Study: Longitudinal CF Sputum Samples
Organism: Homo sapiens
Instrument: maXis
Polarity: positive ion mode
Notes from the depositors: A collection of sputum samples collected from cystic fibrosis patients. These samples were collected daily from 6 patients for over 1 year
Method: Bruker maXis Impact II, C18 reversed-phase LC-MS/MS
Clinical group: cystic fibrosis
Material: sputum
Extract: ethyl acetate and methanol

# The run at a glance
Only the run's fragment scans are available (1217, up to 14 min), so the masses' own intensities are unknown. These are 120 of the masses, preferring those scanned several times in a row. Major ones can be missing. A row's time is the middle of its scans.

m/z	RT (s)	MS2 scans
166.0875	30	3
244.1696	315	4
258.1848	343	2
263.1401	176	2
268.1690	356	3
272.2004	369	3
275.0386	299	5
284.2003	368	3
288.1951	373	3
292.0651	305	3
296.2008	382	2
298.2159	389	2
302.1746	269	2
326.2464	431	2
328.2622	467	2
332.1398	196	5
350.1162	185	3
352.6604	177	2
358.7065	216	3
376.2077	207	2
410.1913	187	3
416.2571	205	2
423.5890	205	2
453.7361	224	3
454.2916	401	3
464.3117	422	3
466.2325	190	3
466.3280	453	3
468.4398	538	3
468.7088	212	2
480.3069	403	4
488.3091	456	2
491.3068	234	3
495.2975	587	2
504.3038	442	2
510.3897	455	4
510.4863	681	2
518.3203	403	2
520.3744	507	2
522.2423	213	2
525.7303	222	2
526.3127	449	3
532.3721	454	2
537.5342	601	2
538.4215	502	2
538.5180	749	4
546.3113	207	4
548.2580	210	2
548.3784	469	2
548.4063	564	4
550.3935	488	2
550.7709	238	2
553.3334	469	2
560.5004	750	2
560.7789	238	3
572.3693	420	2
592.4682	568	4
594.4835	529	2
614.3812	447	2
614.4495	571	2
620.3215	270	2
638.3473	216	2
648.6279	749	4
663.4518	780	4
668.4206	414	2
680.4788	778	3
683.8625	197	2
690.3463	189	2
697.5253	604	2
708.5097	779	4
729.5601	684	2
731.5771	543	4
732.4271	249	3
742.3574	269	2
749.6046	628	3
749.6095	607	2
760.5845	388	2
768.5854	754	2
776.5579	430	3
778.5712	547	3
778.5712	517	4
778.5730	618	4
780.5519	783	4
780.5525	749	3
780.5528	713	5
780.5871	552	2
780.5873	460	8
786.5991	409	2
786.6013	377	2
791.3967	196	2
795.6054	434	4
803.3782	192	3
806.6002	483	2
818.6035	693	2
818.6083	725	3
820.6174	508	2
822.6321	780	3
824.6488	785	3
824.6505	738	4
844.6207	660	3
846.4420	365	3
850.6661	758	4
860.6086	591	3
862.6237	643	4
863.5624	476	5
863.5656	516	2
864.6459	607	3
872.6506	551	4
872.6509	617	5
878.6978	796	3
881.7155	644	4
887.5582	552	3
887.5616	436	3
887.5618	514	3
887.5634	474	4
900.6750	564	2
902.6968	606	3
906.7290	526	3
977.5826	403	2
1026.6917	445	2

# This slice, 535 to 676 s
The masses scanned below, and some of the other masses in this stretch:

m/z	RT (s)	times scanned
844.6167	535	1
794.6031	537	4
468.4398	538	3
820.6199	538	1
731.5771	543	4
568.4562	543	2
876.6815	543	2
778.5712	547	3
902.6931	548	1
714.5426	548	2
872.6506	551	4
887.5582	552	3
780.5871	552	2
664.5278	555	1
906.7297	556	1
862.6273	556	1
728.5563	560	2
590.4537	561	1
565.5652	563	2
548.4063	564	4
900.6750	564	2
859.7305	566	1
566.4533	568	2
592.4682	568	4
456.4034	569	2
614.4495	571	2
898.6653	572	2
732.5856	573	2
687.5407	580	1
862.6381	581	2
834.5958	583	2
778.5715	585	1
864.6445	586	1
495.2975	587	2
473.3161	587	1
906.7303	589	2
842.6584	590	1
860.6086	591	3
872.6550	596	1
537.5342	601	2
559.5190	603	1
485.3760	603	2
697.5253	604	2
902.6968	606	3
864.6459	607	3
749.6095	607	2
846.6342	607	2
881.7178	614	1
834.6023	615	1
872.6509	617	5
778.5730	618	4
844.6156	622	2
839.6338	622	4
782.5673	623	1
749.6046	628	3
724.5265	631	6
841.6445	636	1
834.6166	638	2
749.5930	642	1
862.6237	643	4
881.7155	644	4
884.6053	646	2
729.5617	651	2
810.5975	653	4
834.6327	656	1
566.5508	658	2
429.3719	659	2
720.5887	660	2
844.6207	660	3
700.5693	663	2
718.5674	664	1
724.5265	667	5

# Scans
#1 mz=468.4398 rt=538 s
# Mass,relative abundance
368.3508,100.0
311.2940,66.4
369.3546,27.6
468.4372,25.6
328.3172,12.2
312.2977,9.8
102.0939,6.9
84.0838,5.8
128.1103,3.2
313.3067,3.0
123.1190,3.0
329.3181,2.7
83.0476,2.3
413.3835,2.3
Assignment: Composition C29H58NO3+; not identified further. A better scan would help confirm this.

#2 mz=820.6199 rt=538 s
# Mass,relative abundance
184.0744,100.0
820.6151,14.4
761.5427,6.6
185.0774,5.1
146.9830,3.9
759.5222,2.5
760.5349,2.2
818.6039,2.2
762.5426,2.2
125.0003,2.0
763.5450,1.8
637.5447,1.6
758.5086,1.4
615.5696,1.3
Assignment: Likely formula C48H86NO7P ([M+H]+, ion C48H87NO7P+). Likely class: Glycerophospholipids. A better scan would help confirm this.

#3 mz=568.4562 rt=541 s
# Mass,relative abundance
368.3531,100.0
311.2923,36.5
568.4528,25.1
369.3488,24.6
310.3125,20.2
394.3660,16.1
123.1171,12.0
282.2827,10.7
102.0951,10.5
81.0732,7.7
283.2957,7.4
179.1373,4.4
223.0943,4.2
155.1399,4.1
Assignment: Likely formula C33H61NO6 ([M+H]+, ion C33H62NO6+). A better scan would help confirm this.
Candidates for C33H61NO6 [M+H]+, with the chance of each:
  0.18 CCCCCCCCCCCCCCCCCC(=O)OCCN1C(C)(C)CC(OC(=O)CCC(=O)O)CC1(C)C (in silico)
  0.82 something else
Peak formulas, by exact mass:
  568.4528: precursor
  368.3531: C23H46NO2+
  310.3125: C20H40NO+
  123.1171: C9H15+

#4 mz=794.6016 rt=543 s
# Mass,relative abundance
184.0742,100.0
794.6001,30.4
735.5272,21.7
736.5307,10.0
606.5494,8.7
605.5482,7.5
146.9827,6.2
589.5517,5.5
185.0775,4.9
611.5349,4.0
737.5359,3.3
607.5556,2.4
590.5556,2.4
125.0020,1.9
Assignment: Tentatively the lipid PC O-38:5 (C46H84NO7P, [M+H]+). A better scan would help confirm this.
Peak formulas, by exact mass:
  606.5494: C38H72NO4+

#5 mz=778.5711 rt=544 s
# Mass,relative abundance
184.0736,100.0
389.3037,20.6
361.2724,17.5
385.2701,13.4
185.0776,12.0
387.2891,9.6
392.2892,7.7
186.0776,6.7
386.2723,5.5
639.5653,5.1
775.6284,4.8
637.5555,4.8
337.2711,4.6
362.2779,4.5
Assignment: Ion formula probably C45H81NO7P+.
Peak formulas, by exact mass:
  387.2891: C25H39O3+

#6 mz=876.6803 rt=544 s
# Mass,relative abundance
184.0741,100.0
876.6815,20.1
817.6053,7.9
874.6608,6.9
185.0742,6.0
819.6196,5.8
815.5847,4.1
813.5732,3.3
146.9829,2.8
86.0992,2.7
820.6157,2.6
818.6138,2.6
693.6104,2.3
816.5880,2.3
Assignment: Tentatively the lipid PC O-44:6 (C52H94NO7P, [M+H]+). A better scan would help confirm this.

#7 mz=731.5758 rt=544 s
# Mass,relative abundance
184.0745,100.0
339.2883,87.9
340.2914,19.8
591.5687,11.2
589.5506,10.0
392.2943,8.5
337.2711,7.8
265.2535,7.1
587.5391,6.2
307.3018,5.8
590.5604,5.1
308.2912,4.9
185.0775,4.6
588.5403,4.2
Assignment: Composition C41H81NO7P+; not identified further. The selected precursor is its M+1 isotope peak.

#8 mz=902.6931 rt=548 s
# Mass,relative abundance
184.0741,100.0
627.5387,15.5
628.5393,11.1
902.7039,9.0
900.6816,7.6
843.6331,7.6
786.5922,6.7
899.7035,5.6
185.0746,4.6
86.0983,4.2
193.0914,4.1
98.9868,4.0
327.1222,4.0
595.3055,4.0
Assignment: Likely formula C54H96NO7P ([M+H]+, ion C54H97NO7P+). A better scan would help confirm this.
Peak formulas, by exact mass:
  902.7039: precursor
  627.5387: C41H71O4+

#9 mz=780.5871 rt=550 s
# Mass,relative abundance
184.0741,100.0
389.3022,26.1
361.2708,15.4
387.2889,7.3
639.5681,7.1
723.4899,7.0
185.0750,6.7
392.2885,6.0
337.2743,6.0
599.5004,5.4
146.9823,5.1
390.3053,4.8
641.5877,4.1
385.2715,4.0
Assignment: Composition C45H83NO7P+; not identified further. Likely class: Glycerophospholipids. A better scan would help confirm this.
Peak formulas, by exact mass:
  641.5877: C43H77O3+
  387.2889: C25H39O3+
  385.2715: C18H42O6P+
  337.2743: C21H37O3+

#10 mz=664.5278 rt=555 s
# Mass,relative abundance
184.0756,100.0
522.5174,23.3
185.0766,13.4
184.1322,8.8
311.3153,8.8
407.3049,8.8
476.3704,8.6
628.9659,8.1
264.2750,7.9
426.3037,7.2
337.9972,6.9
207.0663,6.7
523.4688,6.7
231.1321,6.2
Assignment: Probably PC O-28:0, C36H74NO7P, as [M+H]+. A better scan would help confirm this.
Peak formulas, by exact mass:
  207.0663: C11H11O4+

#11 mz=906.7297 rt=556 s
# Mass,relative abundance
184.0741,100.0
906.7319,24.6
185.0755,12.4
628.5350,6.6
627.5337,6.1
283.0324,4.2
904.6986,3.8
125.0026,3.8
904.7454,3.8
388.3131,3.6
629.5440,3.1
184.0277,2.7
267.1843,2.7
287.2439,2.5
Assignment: Ion formula probably C54H101NO7P+.

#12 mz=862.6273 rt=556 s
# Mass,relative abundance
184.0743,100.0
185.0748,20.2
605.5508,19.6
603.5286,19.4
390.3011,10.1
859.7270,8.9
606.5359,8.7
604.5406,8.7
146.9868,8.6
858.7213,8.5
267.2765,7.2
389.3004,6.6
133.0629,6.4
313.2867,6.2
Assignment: Probably PC 42:6, C50H88NO8P, as [M+H]+. A better scan would help confirm this.
Peak formulas, by exact mass:
  605.5508: C39H73O4+
  390.3011: C24H40NO3+

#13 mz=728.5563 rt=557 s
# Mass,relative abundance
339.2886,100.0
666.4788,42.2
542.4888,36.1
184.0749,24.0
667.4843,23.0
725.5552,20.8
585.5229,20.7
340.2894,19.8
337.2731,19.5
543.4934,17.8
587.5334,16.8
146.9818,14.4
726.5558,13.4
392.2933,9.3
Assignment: Composition C41H79NO7P+; not identified further. A better scan would help confirm this.

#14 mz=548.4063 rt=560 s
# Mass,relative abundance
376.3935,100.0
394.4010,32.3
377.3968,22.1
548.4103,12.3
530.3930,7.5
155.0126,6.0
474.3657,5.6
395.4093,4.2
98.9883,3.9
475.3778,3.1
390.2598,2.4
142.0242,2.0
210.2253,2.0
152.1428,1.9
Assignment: Ion formula probably C29H59NO6P+. A better scan would help confirm this.
Peak formulas, by exact mass:
  548.4103: precursor
  376.3935: C26H50N+

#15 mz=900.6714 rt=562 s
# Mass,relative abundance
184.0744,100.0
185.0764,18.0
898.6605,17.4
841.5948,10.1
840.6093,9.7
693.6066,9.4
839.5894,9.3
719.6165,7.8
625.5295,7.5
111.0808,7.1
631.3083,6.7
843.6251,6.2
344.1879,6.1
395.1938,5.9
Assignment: Tentatively the lipid PC O-46:9 (C54H92NO7P, [M+H]+). The selected precursor is its M+2 isotope peak.

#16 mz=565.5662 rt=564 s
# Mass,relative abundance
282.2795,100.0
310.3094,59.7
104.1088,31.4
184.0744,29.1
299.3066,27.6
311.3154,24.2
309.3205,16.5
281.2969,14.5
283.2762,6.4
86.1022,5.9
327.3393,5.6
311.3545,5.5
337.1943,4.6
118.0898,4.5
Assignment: Composition C36H73N2O2+; not identified further. A better scan would help confirm this.

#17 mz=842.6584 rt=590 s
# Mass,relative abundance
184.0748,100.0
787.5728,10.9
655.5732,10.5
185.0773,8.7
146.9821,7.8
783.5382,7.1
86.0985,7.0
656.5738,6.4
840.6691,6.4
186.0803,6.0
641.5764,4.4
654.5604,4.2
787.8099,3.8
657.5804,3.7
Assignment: Likely formula C48H92NO8P ([M+H]+, ion C48H93NO8P+). Likely class: Glycerophospholipids.
Peak formulas, by exact mass:
  656.5738: C39H79NO4P+
  654.5604: C39H77NO4P+

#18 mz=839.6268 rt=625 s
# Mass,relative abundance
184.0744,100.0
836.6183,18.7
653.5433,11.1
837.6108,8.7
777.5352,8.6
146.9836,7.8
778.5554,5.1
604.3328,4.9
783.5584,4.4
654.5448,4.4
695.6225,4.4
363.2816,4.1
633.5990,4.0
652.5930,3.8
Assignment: Likely formula C47H84NO8P ([M+NH4]+, ion C47H88N2O8P+). Likely class: Glycerophospholipids.

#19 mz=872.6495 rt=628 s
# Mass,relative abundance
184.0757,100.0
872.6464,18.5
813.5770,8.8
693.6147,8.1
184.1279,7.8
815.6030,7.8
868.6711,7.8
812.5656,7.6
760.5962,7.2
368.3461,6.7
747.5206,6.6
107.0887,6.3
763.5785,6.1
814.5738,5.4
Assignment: Likely formula C52H90NO7P ([M+H]+, ion C52H91NO7P+). A better scan would help confirm this.
Peak formulas, by exact mass:
  872.6464: precursor
  814.5738: C48H81NO7P+ loss of C4H10
  763.5785: C49H80O4P+

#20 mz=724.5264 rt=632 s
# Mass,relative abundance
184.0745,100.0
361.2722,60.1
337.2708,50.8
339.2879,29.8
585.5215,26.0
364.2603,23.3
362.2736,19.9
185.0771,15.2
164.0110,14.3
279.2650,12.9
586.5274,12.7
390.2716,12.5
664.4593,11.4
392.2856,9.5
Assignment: Composition C41H75NO7P+; not identified further. A better scan would help confirm this.

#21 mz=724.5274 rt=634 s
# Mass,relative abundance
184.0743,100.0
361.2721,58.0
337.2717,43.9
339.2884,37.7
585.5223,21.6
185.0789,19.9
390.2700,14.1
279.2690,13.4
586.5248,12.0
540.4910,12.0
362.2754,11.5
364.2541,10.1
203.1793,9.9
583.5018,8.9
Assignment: Composition C41H75NO7P+; not identified further.

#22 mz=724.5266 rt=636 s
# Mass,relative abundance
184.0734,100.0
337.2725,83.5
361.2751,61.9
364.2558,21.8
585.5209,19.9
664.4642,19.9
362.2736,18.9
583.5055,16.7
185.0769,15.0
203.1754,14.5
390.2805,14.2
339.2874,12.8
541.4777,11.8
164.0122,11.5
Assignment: Composition C41H75NO7P+; not identified further. Likely class: Glycerophospholipids. A better scan would help confirm this.
Peak formulas, by exact mass:
  390.2805: C27H36NO+
  361.2751: C23H37O3+

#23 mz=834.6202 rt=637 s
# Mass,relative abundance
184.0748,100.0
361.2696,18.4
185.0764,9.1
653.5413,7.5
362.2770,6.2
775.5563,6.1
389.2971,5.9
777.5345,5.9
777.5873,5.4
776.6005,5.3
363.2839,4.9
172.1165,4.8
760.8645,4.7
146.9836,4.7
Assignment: Ion formula probably C45H89NO10P+.
Candidates for C45H88NO10P [M+H]+, with the chance of each:
  0.20 CCCCCCCCCCCCCCCCCC(=O)OCC(COP(=O)([O-])OCC[N+](C)(C)C)OC(=O)CCCCCCOC(=O)C(CCCCC)CCCCC
  0.80 something else

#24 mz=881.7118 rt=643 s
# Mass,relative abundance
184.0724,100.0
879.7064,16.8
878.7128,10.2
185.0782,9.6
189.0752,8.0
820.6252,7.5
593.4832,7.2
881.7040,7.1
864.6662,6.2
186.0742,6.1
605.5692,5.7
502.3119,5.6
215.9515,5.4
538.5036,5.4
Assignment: Ion formula probably C51H98N2O7P+. A better scan would help confirm this.

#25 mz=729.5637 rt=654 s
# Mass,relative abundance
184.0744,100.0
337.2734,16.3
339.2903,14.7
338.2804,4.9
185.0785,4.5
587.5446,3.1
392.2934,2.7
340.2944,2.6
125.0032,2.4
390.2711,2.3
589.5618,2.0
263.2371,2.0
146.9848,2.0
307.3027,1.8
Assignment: Ion formula probably C41H79NO7P+. The selected precursor is its M+1 isotope peak.

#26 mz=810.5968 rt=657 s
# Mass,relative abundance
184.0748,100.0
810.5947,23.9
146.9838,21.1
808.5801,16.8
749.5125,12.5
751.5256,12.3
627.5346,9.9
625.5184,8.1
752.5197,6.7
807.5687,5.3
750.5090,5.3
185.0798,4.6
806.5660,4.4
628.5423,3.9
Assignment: Likely formula C46H84NO8P ([M+H]+, ion C46H85NO8P+). Likely class: Glycerophospholipids. A better scan would help confirm this.
Peak formulas, by exact mass:
  810.5947: precursor
  627.5346: C41H71O4+
  146.9838: C4H4O4P+

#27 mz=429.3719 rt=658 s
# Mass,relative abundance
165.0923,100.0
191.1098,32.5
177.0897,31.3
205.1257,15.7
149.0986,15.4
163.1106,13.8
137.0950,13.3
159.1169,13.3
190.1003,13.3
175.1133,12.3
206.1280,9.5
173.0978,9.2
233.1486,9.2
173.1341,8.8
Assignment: Composition C29H49O2+; not identified further.

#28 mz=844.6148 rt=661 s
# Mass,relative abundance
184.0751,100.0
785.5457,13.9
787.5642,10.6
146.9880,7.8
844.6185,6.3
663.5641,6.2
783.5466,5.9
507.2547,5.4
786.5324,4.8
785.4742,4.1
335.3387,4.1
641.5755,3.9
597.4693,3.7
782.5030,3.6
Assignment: Ion formula probably C50H87NO7P+. A better scan would help confirm this.

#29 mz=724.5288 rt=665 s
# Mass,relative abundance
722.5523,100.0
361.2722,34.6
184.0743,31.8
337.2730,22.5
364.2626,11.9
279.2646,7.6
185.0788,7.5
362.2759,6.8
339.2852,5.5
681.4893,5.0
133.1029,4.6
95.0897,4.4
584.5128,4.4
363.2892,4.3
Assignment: Ion formula probably C41H75NO7P+. A better scan would help confirm this.

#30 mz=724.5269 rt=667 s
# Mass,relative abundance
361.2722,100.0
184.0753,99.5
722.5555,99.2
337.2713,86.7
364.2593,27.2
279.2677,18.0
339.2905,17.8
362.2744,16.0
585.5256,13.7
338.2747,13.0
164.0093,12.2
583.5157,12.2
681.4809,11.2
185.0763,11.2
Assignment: Composition C41H75NO7P+; not identified further. A better scan would help confirm this.

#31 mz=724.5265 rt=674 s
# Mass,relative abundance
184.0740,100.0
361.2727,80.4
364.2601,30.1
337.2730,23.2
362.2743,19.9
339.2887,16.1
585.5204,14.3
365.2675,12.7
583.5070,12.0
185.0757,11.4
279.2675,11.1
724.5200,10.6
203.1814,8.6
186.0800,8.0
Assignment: Composition C41H75NO7P+; not identified further. A better scan would help confirm this.

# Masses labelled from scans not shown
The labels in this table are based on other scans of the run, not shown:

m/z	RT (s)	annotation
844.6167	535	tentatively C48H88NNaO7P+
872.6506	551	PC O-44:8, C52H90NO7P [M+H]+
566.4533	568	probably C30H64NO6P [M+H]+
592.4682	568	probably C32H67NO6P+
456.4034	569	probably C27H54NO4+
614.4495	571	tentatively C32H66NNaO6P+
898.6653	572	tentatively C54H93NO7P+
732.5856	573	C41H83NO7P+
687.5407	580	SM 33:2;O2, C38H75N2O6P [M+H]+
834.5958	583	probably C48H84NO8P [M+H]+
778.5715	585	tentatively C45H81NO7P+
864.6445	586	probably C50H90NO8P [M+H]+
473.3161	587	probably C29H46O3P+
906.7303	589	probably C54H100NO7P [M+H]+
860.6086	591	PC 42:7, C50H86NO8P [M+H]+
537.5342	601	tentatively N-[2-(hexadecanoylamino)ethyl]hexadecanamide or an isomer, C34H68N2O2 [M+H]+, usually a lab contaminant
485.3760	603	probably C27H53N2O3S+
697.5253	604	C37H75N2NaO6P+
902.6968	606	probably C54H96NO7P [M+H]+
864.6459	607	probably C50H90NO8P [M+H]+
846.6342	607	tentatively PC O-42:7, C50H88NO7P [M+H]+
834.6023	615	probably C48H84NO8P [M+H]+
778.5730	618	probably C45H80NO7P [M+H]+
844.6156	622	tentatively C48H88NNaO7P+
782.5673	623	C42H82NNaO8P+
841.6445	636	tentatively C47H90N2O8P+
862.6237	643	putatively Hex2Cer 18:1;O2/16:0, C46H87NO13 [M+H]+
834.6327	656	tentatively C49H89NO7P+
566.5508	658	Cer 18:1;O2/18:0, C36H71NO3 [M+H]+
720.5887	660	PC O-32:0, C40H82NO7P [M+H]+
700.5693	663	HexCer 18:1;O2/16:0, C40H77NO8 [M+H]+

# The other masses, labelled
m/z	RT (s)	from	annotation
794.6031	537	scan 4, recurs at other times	tentatively PC O-38:5, C46H84NO7P [M+H]+ (perhaps background, or a peak's tail)
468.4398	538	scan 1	probably C29H58NO3+
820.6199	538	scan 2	probably C48H86NO7P [M+H]+
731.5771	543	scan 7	perhaps an isotope peak of C41H81NO7P+
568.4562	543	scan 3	probably C33H61NO6 [M+H]+
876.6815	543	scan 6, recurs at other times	tentatively PC O-44:6, C52H94NO7P [M+H]+ (perhaps background, or a peak's tail)
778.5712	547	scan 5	tentatively C45H81NO7P+
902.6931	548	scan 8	probably C54H96NO7P [M+H]+
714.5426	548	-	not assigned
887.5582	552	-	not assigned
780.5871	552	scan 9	probably C45H83NO7P+
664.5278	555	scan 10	likely PC O-28:0, C36H74NO7P [M+H]+
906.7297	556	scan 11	tentatively C54H101NO7P+
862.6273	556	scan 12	likely PC 42:6, C50H88NO8P [M+H]+
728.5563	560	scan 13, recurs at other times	probably C41H79NO7P+ (perhaps background, or a peak's tail)
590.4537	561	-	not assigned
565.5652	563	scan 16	probably C36H73N2O2+
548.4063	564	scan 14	tentatively C29H59NO6P+
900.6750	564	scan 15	perhaps an isotope peak of C54H93NO7P+
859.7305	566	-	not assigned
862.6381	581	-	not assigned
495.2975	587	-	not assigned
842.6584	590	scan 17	probably C48H92NO8P [M+H]+
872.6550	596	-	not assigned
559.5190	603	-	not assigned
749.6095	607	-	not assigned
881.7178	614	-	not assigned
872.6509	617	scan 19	probably C52H90NO7P [M+H]+
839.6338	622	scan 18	probably C47H84NO8P [M+NH4]+
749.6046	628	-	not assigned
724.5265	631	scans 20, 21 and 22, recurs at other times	probably C41H75NO7P+ (perhaps background, or a peak's tail)
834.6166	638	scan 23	tentatively C45H89NO10P+
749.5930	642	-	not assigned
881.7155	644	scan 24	tentatively C51H98N2O7P+
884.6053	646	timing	probably [M+Na]+ of the molecule that gives 862.6237 (putatively Hex2Cer 18:1;O2/16:0)
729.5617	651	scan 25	perhaps an isotope peak of C41H79NO7P+
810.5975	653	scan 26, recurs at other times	probably C46H84NO8P [M+H]+ (perhaps background, or a peak's tail)
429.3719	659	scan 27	probably C29H49O2+
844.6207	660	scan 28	tentatively C50H87NO7P+
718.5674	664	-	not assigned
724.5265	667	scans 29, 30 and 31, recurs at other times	tentatively C41H75NO7P+ (perhaps background, or a peak's tail)

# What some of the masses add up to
- At 643 s, 2 masses probably come from one molecule, putatively Hex2Cer 18:1;O2/16:0 (C46H87NO13): 862.6237 [M+H]+ and 884.6053 [M+Na]+.